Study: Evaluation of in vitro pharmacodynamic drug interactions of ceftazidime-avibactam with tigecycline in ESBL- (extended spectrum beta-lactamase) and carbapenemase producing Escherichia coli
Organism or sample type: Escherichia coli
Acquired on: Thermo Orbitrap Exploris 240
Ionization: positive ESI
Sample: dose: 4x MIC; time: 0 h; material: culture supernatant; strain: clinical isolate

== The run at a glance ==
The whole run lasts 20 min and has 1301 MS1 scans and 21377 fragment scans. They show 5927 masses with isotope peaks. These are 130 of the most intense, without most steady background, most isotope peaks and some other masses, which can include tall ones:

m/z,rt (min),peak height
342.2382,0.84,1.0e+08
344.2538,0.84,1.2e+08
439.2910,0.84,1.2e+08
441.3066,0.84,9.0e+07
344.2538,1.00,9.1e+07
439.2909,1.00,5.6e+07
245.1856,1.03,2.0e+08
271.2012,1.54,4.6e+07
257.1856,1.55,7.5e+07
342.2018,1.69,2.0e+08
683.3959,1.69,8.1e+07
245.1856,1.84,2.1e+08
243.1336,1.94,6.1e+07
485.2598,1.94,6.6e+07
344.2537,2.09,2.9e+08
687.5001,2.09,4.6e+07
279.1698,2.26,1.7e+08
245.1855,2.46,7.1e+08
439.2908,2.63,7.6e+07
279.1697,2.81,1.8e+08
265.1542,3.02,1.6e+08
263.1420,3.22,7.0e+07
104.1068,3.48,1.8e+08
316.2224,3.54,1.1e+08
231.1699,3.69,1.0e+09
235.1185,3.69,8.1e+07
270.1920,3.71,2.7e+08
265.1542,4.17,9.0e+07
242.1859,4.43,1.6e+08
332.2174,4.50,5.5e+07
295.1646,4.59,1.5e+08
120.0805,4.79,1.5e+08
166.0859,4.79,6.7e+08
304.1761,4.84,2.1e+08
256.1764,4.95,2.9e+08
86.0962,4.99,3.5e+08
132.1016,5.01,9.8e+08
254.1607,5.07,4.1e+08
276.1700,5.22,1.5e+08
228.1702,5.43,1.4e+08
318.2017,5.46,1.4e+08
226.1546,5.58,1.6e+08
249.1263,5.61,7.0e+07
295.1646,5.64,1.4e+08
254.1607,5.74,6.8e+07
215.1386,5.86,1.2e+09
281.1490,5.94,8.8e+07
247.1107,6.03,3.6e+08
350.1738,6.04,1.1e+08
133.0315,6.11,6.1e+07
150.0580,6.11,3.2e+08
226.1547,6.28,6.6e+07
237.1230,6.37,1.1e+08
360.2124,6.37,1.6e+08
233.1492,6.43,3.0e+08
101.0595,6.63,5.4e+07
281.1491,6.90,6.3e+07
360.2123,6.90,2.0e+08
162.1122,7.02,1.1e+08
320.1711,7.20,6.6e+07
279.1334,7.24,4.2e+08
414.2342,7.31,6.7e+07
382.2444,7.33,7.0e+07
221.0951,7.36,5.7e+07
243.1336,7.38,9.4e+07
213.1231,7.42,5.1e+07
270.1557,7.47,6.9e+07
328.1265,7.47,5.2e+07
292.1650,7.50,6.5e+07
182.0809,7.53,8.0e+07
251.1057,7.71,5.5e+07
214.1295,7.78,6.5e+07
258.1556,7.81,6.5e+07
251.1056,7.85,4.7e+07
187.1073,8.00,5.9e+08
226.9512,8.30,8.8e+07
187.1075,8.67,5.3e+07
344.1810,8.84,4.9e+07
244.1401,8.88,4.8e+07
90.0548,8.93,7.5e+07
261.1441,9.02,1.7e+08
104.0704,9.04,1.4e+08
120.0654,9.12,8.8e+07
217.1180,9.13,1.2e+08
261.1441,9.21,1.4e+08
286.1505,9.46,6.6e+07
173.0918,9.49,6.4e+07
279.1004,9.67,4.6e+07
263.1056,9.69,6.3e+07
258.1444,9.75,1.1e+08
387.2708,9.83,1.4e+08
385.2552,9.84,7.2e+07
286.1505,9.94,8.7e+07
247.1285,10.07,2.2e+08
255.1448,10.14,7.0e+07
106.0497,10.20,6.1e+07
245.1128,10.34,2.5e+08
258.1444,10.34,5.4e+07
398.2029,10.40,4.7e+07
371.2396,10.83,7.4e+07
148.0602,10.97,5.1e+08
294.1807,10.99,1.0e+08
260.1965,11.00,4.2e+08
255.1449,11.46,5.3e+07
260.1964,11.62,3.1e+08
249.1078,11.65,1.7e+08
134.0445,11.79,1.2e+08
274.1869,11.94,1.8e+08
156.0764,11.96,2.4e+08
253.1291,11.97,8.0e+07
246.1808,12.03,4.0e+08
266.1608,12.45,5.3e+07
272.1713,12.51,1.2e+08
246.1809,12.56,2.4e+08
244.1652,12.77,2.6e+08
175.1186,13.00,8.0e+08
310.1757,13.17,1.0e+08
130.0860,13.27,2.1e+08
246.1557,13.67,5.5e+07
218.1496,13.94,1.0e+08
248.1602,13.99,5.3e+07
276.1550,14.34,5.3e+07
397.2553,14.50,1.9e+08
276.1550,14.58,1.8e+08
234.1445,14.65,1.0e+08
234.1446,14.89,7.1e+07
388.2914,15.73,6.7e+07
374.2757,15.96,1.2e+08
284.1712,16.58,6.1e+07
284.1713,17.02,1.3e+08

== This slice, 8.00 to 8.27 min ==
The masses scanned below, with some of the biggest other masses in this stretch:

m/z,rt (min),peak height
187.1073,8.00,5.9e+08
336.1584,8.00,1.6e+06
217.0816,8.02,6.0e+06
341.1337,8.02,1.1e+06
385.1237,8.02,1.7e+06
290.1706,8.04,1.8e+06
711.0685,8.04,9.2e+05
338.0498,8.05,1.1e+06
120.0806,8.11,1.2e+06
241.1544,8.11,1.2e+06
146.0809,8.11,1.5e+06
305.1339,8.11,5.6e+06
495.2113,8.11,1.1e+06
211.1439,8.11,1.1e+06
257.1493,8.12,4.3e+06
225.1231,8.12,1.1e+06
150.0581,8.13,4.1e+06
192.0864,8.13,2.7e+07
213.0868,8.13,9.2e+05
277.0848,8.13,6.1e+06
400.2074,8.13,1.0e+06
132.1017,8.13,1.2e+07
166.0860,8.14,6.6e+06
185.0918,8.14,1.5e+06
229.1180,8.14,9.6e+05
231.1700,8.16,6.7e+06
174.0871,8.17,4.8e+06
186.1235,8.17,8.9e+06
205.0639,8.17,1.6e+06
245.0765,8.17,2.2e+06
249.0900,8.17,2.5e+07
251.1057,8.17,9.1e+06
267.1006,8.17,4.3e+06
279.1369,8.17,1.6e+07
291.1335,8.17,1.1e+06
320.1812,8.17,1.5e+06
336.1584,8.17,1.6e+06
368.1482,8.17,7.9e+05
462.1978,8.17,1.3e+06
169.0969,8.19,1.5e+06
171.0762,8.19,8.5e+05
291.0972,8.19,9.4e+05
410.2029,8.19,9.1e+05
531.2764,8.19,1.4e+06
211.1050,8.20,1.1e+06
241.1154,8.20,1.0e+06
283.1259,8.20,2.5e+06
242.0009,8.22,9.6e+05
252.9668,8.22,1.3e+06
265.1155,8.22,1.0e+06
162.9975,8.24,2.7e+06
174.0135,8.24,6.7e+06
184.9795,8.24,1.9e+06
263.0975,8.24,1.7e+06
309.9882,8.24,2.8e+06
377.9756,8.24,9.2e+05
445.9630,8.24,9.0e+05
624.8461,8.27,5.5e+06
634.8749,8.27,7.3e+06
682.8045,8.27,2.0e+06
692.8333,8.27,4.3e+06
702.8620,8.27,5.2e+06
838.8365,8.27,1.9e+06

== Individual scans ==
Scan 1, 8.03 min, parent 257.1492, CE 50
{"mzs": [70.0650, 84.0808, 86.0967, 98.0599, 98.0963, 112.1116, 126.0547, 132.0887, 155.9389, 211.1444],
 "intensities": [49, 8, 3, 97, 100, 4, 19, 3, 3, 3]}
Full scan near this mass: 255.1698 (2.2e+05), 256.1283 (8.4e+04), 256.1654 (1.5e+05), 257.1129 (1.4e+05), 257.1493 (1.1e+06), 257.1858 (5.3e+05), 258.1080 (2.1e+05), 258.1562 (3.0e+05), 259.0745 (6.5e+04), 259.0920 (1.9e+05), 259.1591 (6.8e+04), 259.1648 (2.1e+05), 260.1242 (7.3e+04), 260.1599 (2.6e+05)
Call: Likely formula C12H20N2O4 ([M+H]+, ion C12H21N2O4+). Likely class: Carboxylic acids and derivatives.
Annotated peaks: 70.0650 C4H8N+; 84.0808 C5H10N+; 98.0599 C5H8NO+; 98.0963 C6H12N+; 112.1116 C7H14N+; 126.0547 C6H8NO2+
Ranked candidates for C12H20N2O4 [M+H]+: CCC(C)C(NC(=O)CN1CCCC1=O)C(=O)O: 0.10; CC(C)CC(NC(=O)C1CCCN1C=O)C(=O)O (in silico): 0.06; CCC(C)C(NC(=O)C1CCCN1C=O)C(=O)O (in silico): 0.05; CC(C)CC(NC(=O)CN1CCCC1=O)C(=O)O: 0.03; other: 0.76

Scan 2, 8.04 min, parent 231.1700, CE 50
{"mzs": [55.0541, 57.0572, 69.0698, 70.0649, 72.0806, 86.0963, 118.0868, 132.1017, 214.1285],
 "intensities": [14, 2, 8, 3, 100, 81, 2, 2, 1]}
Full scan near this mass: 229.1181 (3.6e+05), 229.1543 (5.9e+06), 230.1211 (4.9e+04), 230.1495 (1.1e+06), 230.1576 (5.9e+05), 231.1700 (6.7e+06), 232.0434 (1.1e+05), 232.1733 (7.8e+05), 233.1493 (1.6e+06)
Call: Neutral formula C11H22N2O3 ([M+H]+); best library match ValylIsoleucine, SMILES CCC(C)C(NC(=O)C(N)C(C)C)C(=O)O. A positional isomer or stereoisomer could give the same spectrum. Belongs to Carboxylic acids and derivatives.
Annotated peaks: 55.0541 C4H7+; 70.0649 C4H8N+; 72.0806 C4H10N+; 86.0963 C5H12N+; 132.1017 C6H14NO2+

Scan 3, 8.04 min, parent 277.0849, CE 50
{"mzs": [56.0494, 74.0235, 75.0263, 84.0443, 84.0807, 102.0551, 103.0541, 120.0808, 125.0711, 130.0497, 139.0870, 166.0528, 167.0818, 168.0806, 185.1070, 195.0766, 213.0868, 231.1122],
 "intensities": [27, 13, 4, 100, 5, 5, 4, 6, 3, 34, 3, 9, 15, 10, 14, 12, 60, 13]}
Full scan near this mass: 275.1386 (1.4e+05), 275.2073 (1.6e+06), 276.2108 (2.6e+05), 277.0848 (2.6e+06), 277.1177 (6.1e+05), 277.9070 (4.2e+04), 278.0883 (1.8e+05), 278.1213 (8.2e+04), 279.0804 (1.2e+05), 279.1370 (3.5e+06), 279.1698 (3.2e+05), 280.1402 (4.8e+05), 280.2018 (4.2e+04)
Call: The ion is C10H17N2O5S+. Likely class: Carboxylic acids and derivatives.
Annotated peaks: 56.0494 C3H6N+; 74.0235 C2H4NO2+; 84.0443 C4H6NO+; 84.0807 C5H10N+; 102.0551 C4H8NO2+; 120.0808 C8H10N+; 130.0497 C5H8NO3+; 166.0528 C5H12NO3S+; 167.0818 C8H11N2O2+; 195.0766 C9H11N2O3+; 213.0868 C9H13N2O4+
Ranked candidates: C[S+]([O-])CCC(NC(=O)C(N)CCC(=O)O)C(=O)O as [M+H-H2O]+: 0.15; CS(=O)CCC(NC(=O)C1CCC(=O)N1)C(=O)O as [M+H]+ (in silico): 0.06; other: 0.79

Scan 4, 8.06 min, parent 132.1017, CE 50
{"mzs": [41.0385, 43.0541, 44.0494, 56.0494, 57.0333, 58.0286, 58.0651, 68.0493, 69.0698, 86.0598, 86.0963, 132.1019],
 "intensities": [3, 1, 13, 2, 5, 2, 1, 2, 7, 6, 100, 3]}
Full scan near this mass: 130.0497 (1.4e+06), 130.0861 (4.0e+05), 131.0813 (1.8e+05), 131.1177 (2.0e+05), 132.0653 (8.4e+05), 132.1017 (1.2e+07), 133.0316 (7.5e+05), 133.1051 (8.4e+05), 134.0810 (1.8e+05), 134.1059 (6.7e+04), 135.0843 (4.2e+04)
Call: Formula C6H13NO2, ion [M+H]+. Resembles Leucine (CC(C)CC(N)C(=O)O) but not peak for peak; possibly an isomer. Ambiguous: Norleucine (CCCCC(N)C(=O)O) fits too. (Organic acids and derivatives / Carboxylic acids and derivatives).
Annotated peaks: 41.0385 C3H5+; 43.0541 C3H7+; 44.0494 C2H6N+; 69.0698 C5H9+; 86.0963 C5H12N+; 132.1019 C6H14NO2+ (precursor)

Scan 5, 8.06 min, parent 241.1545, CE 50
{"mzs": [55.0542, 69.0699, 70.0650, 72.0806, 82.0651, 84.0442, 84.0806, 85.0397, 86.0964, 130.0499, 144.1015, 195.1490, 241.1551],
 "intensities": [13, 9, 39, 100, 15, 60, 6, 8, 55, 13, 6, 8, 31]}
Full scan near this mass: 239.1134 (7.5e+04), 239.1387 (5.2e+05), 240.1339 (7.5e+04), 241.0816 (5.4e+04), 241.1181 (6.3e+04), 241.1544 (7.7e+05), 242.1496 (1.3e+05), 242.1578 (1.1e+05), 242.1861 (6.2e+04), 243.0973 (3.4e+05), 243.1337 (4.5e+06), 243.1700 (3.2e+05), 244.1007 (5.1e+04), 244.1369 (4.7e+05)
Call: The ion is C12H21N2O3+. Likely class: Carboxylic acids and derivatives.
Annotated peaks: 55.0542 C4H7+; 69.0699 C5H9+; 70.0650 C4H8N+; 72.0806 C4H10N+; 82.0651 C5H8N+; 84.0442 C4H6NO+; 84.0806 C5H10N+; 85.0397 C3H5N2O+; 86.0964 C5H12N+; 130.0499 C5H8NO3+; 144.1015 C7H14NO2+; 195.1490 C11H19N2O+; 241.1551 C12H21N2O3+ (precursor)

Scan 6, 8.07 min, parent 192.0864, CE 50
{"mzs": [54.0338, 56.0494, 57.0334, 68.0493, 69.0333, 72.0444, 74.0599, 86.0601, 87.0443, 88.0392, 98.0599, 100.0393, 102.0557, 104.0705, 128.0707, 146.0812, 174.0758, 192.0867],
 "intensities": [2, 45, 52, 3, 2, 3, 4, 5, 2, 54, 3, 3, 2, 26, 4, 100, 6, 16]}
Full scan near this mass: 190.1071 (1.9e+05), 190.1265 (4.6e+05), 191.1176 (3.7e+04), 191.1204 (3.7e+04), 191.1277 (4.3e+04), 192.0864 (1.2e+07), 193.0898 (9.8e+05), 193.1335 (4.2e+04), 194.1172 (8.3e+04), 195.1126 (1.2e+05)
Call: Likely formula C7H13NO5 ([M+H]+, ion C7H14NO5+). Likely class: Carboxylic acids and derivatives.
Annotated peaks: 56.0494 C3H6N+; 57.0334 C3H5O+; 74.0599 C3H8NO+; 86.0601 C4H8NO+; 88.0392 C3H6NO2+; 104.0705 C4H10NO2+; 146.0812 C6H12NO3+; 174.0758 C7H12NO4+; 192.0867 C7H14NO5+ (precursor)
Ranked candidates for C7H13NO5 [M+H]+: CC1(C(=O)O)NC(CO)(CO)CO1: 0.34; other: 0.66

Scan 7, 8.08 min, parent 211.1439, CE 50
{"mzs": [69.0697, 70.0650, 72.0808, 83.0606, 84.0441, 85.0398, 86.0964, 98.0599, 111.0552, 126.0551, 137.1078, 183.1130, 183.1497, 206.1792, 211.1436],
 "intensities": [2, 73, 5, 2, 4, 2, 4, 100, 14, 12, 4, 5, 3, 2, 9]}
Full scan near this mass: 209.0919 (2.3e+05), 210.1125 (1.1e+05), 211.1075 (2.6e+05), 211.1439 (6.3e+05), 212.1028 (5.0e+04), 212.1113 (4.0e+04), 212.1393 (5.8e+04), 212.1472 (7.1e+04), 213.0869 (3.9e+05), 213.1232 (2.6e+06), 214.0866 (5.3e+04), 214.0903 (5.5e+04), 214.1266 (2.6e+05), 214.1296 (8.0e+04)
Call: The ion is C11H19N2O2+. Likely class: Carboxylic acids and derivatives.
Annotated peaks: 70.0650 C4H8N+; 72.0808 C4H10N+; 86.0964 C5H12N+; 98.0599 C5H8NO+; 111.0552 C5H7N2O+; 126.0551 C6H8NO2+; 183.1130 C9H15N2O2+; 211.1436 C11H19N2O2+ (precursor)

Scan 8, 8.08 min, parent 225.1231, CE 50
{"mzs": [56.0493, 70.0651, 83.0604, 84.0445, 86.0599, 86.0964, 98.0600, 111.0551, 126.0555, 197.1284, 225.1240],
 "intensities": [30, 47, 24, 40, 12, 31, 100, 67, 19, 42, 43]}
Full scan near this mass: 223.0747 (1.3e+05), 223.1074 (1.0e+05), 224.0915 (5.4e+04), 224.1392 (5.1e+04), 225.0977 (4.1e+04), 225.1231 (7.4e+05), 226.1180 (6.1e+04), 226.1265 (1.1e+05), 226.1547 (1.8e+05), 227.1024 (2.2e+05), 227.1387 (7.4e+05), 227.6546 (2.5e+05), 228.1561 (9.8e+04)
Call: The ion is C11H17N2O3+. Likely class: Carboxylic acids and derivatives.
Annotated peaks: 56.0493 C3H6N+; 70.0651 C4H8N+; 83.0604 C4H7N2+; 84.0445 C4H6NO+; 86.0599 C4H8NO+; 86.0964 C5H12N+; 98.0600 C5H8NO+; 111.0551 C5H7N2O+; 126.0555 C6H8NO2+; 197.1284 C10H17N2O2+; 225.1240 C11H17N2O3+ (precursor)

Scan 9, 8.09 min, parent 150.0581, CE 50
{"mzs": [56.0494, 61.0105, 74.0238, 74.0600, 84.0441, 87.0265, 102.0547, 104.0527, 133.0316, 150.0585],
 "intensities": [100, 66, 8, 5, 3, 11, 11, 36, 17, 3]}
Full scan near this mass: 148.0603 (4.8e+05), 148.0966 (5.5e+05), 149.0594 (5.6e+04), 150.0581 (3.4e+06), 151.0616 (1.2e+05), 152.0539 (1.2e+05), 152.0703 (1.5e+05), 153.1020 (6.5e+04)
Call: [M+H]+ of Methionine (C5H11NO2S); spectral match. CSCCC(N)C(=O)O. Class: Organic acids and derivatives > Carboxylic acids and derivatives.
Annotated peaks: 56.0494 C3H6N+; 61.0105 C2H5S+; 74.0238 C2H4NO2+; 74.0600 C3H8NO+; 84.0441 C4H6NO+; 87.0265 C4H7S+; 102.0547 C4H8NO2+; 104.0527 C4H10NS+; 133.0316 C5H9O2S+; 150.0585 C5H12NO2S+ (precursor)

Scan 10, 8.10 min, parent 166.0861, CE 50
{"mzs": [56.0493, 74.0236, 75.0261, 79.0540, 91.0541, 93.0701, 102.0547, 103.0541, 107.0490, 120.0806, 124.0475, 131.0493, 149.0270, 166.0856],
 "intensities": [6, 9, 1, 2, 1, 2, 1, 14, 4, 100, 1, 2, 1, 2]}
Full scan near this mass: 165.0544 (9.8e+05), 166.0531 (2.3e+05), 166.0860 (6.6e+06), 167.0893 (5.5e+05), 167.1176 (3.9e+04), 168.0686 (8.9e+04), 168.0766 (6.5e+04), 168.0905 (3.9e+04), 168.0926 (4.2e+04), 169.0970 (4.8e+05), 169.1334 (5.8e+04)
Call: Phenylalanine, C9H11NO2, [M+H]+, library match (level 2). SMILES NC(Cc1ccccc1)C(=O)O. Compound class: Organic acids and derivatives / Carboxylic acids and derivatives.
Annotated peaks: 79.0540 C6H7+; 91.0541 C7H7+; 93.0701 C7H9+; 103.0541 C8H7+; 107.0490 C7H7O+; 120.0806 C8H10N+; 131.0493 C9H7O+; 166.0856 C9H12NO2+ (precursor)

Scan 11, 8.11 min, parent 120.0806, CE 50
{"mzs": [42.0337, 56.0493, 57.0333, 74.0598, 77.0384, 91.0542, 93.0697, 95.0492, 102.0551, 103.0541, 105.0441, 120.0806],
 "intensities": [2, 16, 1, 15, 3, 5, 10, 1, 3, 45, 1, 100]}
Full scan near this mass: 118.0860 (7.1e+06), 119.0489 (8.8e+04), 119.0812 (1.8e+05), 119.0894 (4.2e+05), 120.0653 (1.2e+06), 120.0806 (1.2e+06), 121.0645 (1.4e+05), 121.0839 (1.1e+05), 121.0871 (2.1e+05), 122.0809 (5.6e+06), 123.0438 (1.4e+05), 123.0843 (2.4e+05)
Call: The ion is C8H10N+. Possibly formed in the source.
Annotated peaks: 56.0493 C3H6N+; 77.0384 C6H5+; 91.0542 C7H7+; 93.0697 C7H9+; 103.0541 C8H7+; 120.0806 C8H10N+ (precursor)

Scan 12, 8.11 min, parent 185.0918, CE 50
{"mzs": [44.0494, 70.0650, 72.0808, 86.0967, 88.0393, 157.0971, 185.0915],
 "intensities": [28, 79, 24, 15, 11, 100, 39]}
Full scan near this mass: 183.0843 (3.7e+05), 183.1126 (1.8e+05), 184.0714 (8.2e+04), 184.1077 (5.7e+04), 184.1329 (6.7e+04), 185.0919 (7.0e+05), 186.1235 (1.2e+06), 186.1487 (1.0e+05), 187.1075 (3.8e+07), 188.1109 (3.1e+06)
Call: The ion is C8H13N2O3+.
Annotated peaks: 44.0494 C2H6N+; 70.0650 C4H8N+; 72.0808 C4H10N+; 86.0967 C5H12N+; 88.0393 C3H6NO2+; 157.0971 C7H13N2O2+; 185.0915 C8H13N2O3+ (precursor)

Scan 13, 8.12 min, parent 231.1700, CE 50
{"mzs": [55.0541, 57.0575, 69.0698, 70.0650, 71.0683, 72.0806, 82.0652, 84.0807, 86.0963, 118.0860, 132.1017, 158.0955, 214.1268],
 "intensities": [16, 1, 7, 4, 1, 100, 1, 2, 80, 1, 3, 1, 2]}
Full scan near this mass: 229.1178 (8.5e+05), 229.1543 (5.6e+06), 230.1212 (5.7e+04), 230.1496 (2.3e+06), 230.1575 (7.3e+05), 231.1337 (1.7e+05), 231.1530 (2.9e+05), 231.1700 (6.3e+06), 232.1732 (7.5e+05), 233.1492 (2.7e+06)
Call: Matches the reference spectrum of ValylIsoleucine. Formula C11H22N2O3, ion [M+H]+, structure CCC(C)C(NC(=O)C(N)C(C)C)C(=O)O. No standard was run, so an isomer is possible. Class: Organic acids and derivatives / Carboxylic acids and derivatives.
Annotated peaks: 55.0541 C4H7+; 70.0650 C4H8N+; 72.0806 C4H10N+; 84.0807 C5H10N+; 86.0963 C5H12N+; 132.1017 C6H14NO2+

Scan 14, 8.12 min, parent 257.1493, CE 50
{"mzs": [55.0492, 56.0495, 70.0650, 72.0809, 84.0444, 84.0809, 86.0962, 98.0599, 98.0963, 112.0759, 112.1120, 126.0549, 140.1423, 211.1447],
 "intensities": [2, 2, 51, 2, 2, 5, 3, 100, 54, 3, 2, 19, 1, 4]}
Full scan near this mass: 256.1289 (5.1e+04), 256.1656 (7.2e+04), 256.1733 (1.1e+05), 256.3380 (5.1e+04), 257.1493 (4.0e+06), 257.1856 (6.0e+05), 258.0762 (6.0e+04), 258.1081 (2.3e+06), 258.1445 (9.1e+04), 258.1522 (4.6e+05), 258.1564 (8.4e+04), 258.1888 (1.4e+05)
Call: The ion is C12H21N2O4+. Likely class: Carboxylic acids and derivatives.
Annotated peaks: 70.0650 C4H8N+; 84.0809 C5H10N+; 98.0599 C5H8NO+; 98.0963 C6H12N+; 126.0549 C6H8NO2+
Ranked candidates for C12H20N2O4 [M+H]+: CCC(C)C(NC(=O)C1CCCN1C=O)C(=O)O (in silico): 0.06; CC(C)CC(NC(=O)C1CCCN1C=O)C(=O)O (in silico): 0.04; other: 0.90

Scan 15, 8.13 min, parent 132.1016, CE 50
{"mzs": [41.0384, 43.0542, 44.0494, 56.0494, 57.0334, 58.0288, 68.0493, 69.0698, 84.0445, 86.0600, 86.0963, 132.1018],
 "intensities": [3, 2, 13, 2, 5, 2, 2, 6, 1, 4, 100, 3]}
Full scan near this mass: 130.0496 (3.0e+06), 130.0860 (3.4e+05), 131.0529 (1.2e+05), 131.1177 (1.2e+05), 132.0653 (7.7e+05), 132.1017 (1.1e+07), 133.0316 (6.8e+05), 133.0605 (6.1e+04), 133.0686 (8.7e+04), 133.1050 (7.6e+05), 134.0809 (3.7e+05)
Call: Tentative: Leucine (C6H13NO2, [M+H]+), CC(C)CC(N)C(=O)O, or a close isomer. The isomer Norleucine (CCCCC(N)C(=O)O) fits about as well. Class: Carboxylic acids and derivatives.
Annotated peaks: 41.0384 C3H5+; 43.0542 C3H7+; 44.0494 C2H6N+; 69.0698 C5H9+; 86.0963 C5H12N+; 132.1018 C6H14NO2+ (precursor)

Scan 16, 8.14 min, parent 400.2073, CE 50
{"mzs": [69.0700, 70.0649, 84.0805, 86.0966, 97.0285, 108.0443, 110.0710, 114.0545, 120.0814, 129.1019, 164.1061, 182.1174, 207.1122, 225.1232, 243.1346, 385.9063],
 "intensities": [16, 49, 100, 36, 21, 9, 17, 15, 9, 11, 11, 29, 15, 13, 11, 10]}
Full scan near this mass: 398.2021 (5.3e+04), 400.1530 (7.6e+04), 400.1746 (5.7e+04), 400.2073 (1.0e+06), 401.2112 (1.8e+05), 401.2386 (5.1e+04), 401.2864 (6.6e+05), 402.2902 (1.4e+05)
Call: Best ion formula, uncertain: C18H30N3O7+. Another ion of the same compound would help confirm this.
Annotated peaks: 69.0700 C5H9+; 70.0649 C4H8N+; 84.0805 C5H10N+; 86.0966 C5H12N+; 97.0285 C5H5O2+; 108.0443 C6H6NO+; 110.0710 C5H8N3+; 114.0545 C5H8NO2+; 120.0814 C8H10N+; 129.1019 C6H13N2O+; 164.1061 C10H14NO+; 182.1174 C10H16NO2+; 207.1122 C11H15N2O2+; 225.1232 C11H17N2O3+; 243.1346 C11H19N2O4+

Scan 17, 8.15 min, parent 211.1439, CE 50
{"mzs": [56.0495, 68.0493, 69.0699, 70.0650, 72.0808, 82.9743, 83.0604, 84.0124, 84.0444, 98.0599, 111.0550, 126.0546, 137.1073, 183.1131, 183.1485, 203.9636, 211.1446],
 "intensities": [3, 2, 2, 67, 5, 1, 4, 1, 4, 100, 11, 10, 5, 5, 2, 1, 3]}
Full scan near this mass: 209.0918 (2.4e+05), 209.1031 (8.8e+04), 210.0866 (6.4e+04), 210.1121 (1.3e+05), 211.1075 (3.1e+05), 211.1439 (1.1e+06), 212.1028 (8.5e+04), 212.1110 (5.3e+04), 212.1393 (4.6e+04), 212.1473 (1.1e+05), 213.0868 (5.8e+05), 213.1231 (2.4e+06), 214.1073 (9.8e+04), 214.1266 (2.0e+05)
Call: The ion is C11H19N2O2+. Likely class: Carboxylic acids and derivatives.
Annotated peaks: 70.0650 C4H8N+; 72.0808 C4H10N+; 84.0444 C4H6NO+; 98.0599 C5H8NO+; 111.0550 C5H7N2O+; 126.0546 C6H8NO2+; 137.1073 C8H13N2+; 183.1131 C9H15N2O2+; 211.1446 C11H19N2O2+ (precursor)

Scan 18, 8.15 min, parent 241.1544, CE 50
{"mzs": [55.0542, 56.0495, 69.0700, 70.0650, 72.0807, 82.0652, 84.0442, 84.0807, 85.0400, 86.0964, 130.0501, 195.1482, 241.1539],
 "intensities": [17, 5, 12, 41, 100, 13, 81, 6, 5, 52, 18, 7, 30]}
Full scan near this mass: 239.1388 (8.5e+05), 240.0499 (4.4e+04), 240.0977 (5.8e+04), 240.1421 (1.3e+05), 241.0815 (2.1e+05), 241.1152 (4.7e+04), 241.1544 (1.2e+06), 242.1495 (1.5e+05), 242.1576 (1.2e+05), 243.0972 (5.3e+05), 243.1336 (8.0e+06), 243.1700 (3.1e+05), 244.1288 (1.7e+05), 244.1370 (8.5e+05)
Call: The ion is C12H21N2O3+. Likely class: Carboxylic acids and derivatives.
Annotated peaks: 55.0542 C4H7+; 56.0495 C3H6N+; 69.0700 C5H9+; 70.0650 C4H8N+; 72.0807 C4H10N+; 82.0652 C5H8N+; 84.0442 C4H6NO+; 84.0807 C5H10N+; 85.0400 C3H5N2O+; 86.0964 C5H12N+; 130.0501 C5H8NO3+; 195.1482 C11H19N2O+; 241.1539 C12H21N2O3+ (precursor)

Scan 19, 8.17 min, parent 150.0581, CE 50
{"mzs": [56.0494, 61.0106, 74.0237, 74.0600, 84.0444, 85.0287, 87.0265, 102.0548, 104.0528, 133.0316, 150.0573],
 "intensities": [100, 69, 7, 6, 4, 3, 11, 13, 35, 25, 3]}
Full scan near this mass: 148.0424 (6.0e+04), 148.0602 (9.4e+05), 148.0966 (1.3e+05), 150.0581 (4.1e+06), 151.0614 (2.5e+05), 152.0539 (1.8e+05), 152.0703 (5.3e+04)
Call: Level 2: Methionine | C5H11NO2S | [M+H]+ | S(C)CCC(N)C(=O)O. Compound class: Organic acids and derivatives / Carboxylic acids and derivatives.
Annotated peaks: 56.0494 C3H6N+; 61.0106 C2H5S+; 74.0237 C2H4NO2+; 74.0600 C3H8NO+; 84.0444 C4H6NO+; 85.0287 C4H5O2+; 87.0265 C4H7S+; 102.0548 C4H8NO2+; 104.0528 C4H10NS+; 133.0316 C5H9O2S+; 150.0573 C5H12NO2S+ (precursor)

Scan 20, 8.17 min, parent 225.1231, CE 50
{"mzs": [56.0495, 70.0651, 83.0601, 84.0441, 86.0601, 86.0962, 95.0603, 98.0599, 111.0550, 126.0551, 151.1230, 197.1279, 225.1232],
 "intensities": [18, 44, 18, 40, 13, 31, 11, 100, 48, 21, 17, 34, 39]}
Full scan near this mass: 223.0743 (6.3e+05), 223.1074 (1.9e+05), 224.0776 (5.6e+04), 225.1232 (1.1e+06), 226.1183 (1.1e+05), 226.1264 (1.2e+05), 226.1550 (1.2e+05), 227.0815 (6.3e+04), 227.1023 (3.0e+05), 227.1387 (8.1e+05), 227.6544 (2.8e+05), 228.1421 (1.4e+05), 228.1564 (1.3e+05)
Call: The ion is C11H17N2O3+. Likely class: Carboxylic acids and derivatives.
Annotated peaks: 56.0495 C3H6N+; 70.0651 C4H8N+; 83.0601 C4H7N2+; 84.0441 C4H6NO+; 86.0601 C4H8NO+; 86.0962 C5H12N+; 95.0603 C5H7N2+; 98.0599 C5H8NO+; 111.0550 C5H7N2O+; 126.0551 C6H8NO2+; 151.1230 C9H15N2+; 197.1279 C10H17N2O2+; 225.1232 C11H17N2O3+ (precursor)

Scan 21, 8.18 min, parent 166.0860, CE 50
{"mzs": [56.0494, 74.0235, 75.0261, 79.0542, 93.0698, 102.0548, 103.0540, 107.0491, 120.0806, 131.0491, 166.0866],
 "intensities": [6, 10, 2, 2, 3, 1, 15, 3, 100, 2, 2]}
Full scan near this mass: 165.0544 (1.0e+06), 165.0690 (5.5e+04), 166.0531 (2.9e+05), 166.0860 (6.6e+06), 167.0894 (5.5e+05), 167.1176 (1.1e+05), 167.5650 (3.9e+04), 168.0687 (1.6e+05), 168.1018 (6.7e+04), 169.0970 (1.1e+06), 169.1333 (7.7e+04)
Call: Level 2: Phenylalanine | C9H11NO2 | [M+H]+ | NC(Cc1ccccc1)C(=O)O. Compound class: Organic acids and derivatives > Carboxylic acids and derivatives.
Annotated peaks: 79.0542 C6H7+; 93.0698 C7H9+; 103.0540 C8H7+; 107.0491 C7H7O+; 120.0806 C8H10N+; 131.0491 C9H7O+; 166.0866 C9H12NO2+ (precursor)

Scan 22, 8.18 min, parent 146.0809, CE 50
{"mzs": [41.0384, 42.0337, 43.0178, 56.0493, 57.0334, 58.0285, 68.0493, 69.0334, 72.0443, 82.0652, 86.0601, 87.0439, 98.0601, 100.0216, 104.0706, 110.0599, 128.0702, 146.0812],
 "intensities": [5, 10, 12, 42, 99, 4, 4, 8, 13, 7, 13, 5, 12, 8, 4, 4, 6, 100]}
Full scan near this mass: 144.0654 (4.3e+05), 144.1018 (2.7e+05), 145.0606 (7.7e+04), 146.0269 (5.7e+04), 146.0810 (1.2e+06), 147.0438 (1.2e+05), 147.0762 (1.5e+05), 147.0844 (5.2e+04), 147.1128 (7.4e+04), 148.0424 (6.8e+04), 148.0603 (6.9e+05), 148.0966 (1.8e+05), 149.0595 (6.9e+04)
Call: Comes out with scan 6, which has this ion among its fragments, so it may be a piece formed before the scan. Without that clue: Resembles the [M+H]+ spectrum of N,N-Bis(2-hydroxyethyl)formamide (O=CN(CCO)CCO, m/z 134.0812); the precursor differs by +C. (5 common, 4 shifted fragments) Ion C6H12NO3+, neutral C6H11NO3. Treat the relationship as a lead only.
Annotated peaks: 41.0384 C3H5+; 42.0337 C2H4N+; 43.0178 C2H3O+; 56.0493 C3H6N+; 57.0334 C3H5O+; 68.0493 C4H6N+; 72.0443 C3H6NO+; 82.0652 C5H8N+; 146.0812 C6H12NO3+ (precursor)

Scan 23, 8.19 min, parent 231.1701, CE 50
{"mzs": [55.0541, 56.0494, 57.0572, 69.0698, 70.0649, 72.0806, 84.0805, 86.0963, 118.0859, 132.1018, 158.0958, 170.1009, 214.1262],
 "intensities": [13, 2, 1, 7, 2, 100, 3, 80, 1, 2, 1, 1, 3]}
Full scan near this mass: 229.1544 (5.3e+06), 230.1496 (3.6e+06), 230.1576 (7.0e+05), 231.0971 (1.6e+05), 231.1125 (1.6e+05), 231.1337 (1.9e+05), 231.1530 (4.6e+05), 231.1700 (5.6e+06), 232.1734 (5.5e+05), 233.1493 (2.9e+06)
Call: Level 2: ValylIsoleucine | C11H22N2O3 | [M+H]+ | CCC(C)C(NC(=O)C(N)C(C)C)C(=O)O Isomers are not excluded. Belongs to Carboxylic acids and derivatives.
Annotated peaks: 55.0541 C4H7+; 70.0649 C4H8N+; 72.0806 C4H10N+; 84.0805 C5H10N+; 86.0963 C5H12N+; 132.1018 C6H14NO2+

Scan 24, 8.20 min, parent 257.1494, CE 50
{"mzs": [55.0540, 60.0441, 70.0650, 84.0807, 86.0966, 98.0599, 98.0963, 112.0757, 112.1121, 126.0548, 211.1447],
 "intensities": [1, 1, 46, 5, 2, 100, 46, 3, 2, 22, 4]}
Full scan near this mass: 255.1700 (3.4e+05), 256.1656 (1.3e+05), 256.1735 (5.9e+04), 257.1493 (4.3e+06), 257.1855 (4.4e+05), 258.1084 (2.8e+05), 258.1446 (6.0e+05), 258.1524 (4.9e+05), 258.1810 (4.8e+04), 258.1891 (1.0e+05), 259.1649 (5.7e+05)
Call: The ion is C12H21N2O4+. Likely class: Carboxylic acids and derivatives.
Annotated peaks: 70.0650 C4H8N+; 84.0807 C5H10N+; 98.0599 C5H8NO+; 98.0963 C6H12N+; 126.0548 C6H8NO2+; 211.1447 C11H19N2O2+
Ranked candidates for C12H20N2O4 [M+H]+: CCC(C)C(NC(=O)C1CCCN1C=O)C(=O)O (in silico): 0.06; CC(C)CC(NC(=O)C1CCCN1C=O)C(=O)O (in silico): 0.04; other: 0.90

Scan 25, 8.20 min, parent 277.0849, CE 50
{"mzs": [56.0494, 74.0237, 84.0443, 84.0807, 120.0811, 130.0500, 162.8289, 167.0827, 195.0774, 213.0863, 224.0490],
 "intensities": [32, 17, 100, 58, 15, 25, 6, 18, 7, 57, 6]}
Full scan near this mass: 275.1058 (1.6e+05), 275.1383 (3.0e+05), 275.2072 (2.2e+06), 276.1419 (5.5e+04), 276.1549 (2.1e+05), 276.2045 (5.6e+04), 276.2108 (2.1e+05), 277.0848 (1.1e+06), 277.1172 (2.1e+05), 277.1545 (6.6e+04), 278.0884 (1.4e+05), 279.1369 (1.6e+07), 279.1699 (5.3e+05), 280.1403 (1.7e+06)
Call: Likely formula C10H16N2O5S ([M+H]+, ion C10H17N2O5S+). Likely class: Carboxylic acids and derivatives.
Annotated peaks: 56.0494 C3H6N+; 74.0237 C2H4NO2+; 84.0443 C4H6NO+; 84.0807 C5H10N+; 120.0811 C8H10N+; 130.0500 C5H8NO3+; 213.0863 C9H13N2O4+

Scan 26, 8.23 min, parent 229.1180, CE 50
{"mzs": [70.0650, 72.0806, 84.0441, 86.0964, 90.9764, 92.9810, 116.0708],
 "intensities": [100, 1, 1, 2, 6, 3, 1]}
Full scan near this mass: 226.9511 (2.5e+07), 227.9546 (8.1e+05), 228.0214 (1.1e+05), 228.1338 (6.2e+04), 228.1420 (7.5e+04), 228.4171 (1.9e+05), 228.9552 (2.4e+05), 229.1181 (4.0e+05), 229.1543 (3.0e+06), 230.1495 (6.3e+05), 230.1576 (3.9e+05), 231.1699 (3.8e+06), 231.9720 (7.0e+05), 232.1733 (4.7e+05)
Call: Likely formula C10H16N2O4 ([M+H]+, ion C10H17N2O4+). Likely class: Carboxylic acids and derivatives.
Annotated peaks: 70.0650 C4H8N+

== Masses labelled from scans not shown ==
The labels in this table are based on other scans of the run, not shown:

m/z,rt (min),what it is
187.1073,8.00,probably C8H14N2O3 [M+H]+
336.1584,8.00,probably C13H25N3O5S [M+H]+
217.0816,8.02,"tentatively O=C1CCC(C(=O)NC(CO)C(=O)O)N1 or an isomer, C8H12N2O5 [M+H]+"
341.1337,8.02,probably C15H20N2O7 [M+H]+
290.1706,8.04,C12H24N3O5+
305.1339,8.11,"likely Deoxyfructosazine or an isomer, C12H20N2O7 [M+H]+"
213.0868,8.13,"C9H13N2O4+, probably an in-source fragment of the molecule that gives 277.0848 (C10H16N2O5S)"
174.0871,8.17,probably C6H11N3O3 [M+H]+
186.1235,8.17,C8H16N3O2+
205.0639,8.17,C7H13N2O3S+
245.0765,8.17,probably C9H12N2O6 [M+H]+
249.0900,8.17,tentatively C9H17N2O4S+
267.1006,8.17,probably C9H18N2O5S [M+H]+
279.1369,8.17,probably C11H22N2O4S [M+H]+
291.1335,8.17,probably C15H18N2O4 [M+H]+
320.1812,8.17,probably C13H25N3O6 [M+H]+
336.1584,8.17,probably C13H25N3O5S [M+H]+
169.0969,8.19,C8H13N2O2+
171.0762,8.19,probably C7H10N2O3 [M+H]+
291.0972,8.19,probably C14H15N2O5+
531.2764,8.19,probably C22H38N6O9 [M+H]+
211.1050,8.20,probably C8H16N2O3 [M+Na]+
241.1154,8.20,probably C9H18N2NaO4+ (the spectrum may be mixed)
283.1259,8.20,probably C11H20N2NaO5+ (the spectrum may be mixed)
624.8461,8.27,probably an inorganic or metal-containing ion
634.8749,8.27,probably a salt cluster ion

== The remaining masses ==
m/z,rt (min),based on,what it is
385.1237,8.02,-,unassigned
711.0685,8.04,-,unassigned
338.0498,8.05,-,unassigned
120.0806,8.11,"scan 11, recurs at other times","C8H10N+ (perhaps background, or a peak's tail)"
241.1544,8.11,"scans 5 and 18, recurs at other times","C12H21N2O3+ (perhaps background, or a peak's tail)"
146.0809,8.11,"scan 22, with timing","C6H12NO3+, probably an in-source fragment of the molecule that gives 192.0864 (C7H13NO5)"
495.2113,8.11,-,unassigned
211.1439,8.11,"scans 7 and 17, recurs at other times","C11H19N2O2+ (perhaps background, or a peak's tail)"
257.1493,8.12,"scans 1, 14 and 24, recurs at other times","probably C12H20N2O4 [M+H]+ (perhaps background, or a peak's tail)"
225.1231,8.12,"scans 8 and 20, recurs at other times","C11H17N2O3+ (perhaps background, or a peak's tail)"
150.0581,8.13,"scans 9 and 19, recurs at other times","putatively Methionine, C5H11NO2S [M+H]+ (perhaps background, or a peak's tail)"
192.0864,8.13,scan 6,probably C7H13NO5 [M+H]+
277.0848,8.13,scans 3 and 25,probably C10H16N2O5S [M+H]+
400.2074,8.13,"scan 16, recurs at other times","tentatively C18H30N3O7+ (perhaps background, or a peak's tail)"
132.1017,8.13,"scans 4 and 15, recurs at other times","tentatively Leucine or an isomer, C6H13NO2 [M+H]+ (perhaps background, or a peak's tail)"
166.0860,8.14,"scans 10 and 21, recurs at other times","putatively Phenylalanine, C9H11NO2 [M+H]+ (perhaps background, or a peak's tail)"
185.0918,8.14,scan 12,C8H13N2O3+
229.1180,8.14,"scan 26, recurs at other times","probably C10H16N2O4 [M+H]+ (perhaps background, or a peak's tail)"
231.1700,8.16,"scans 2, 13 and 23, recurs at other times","putatively ValylIsoleucine or an isomer, C11H22N2O3 [M+H]+ (perhaps background, or a peak's tail)"
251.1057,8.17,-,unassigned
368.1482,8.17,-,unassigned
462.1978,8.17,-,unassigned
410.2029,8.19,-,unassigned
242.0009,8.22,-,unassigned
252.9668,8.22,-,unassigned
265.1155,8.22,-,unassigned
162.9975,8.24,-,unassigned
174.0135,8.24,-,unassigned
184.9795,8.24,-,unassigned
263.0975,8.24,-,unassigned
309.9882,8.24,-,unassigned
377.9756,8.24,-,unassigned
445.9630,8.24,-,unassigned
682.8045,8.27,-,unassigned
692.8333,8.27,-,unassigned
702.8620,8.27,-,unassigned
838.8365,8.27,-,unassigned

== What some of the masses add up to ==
- At 8.13 min, 2 masses probably come from one molecule, C7H13NO5: 192.0864 [M+H]+ and 146.0809 fragment.
- At 8.13 min, 2 masses probably come from one molecule, C10H16N2O5S: 277.0848 [M+H]+ and 213.0868 fragment.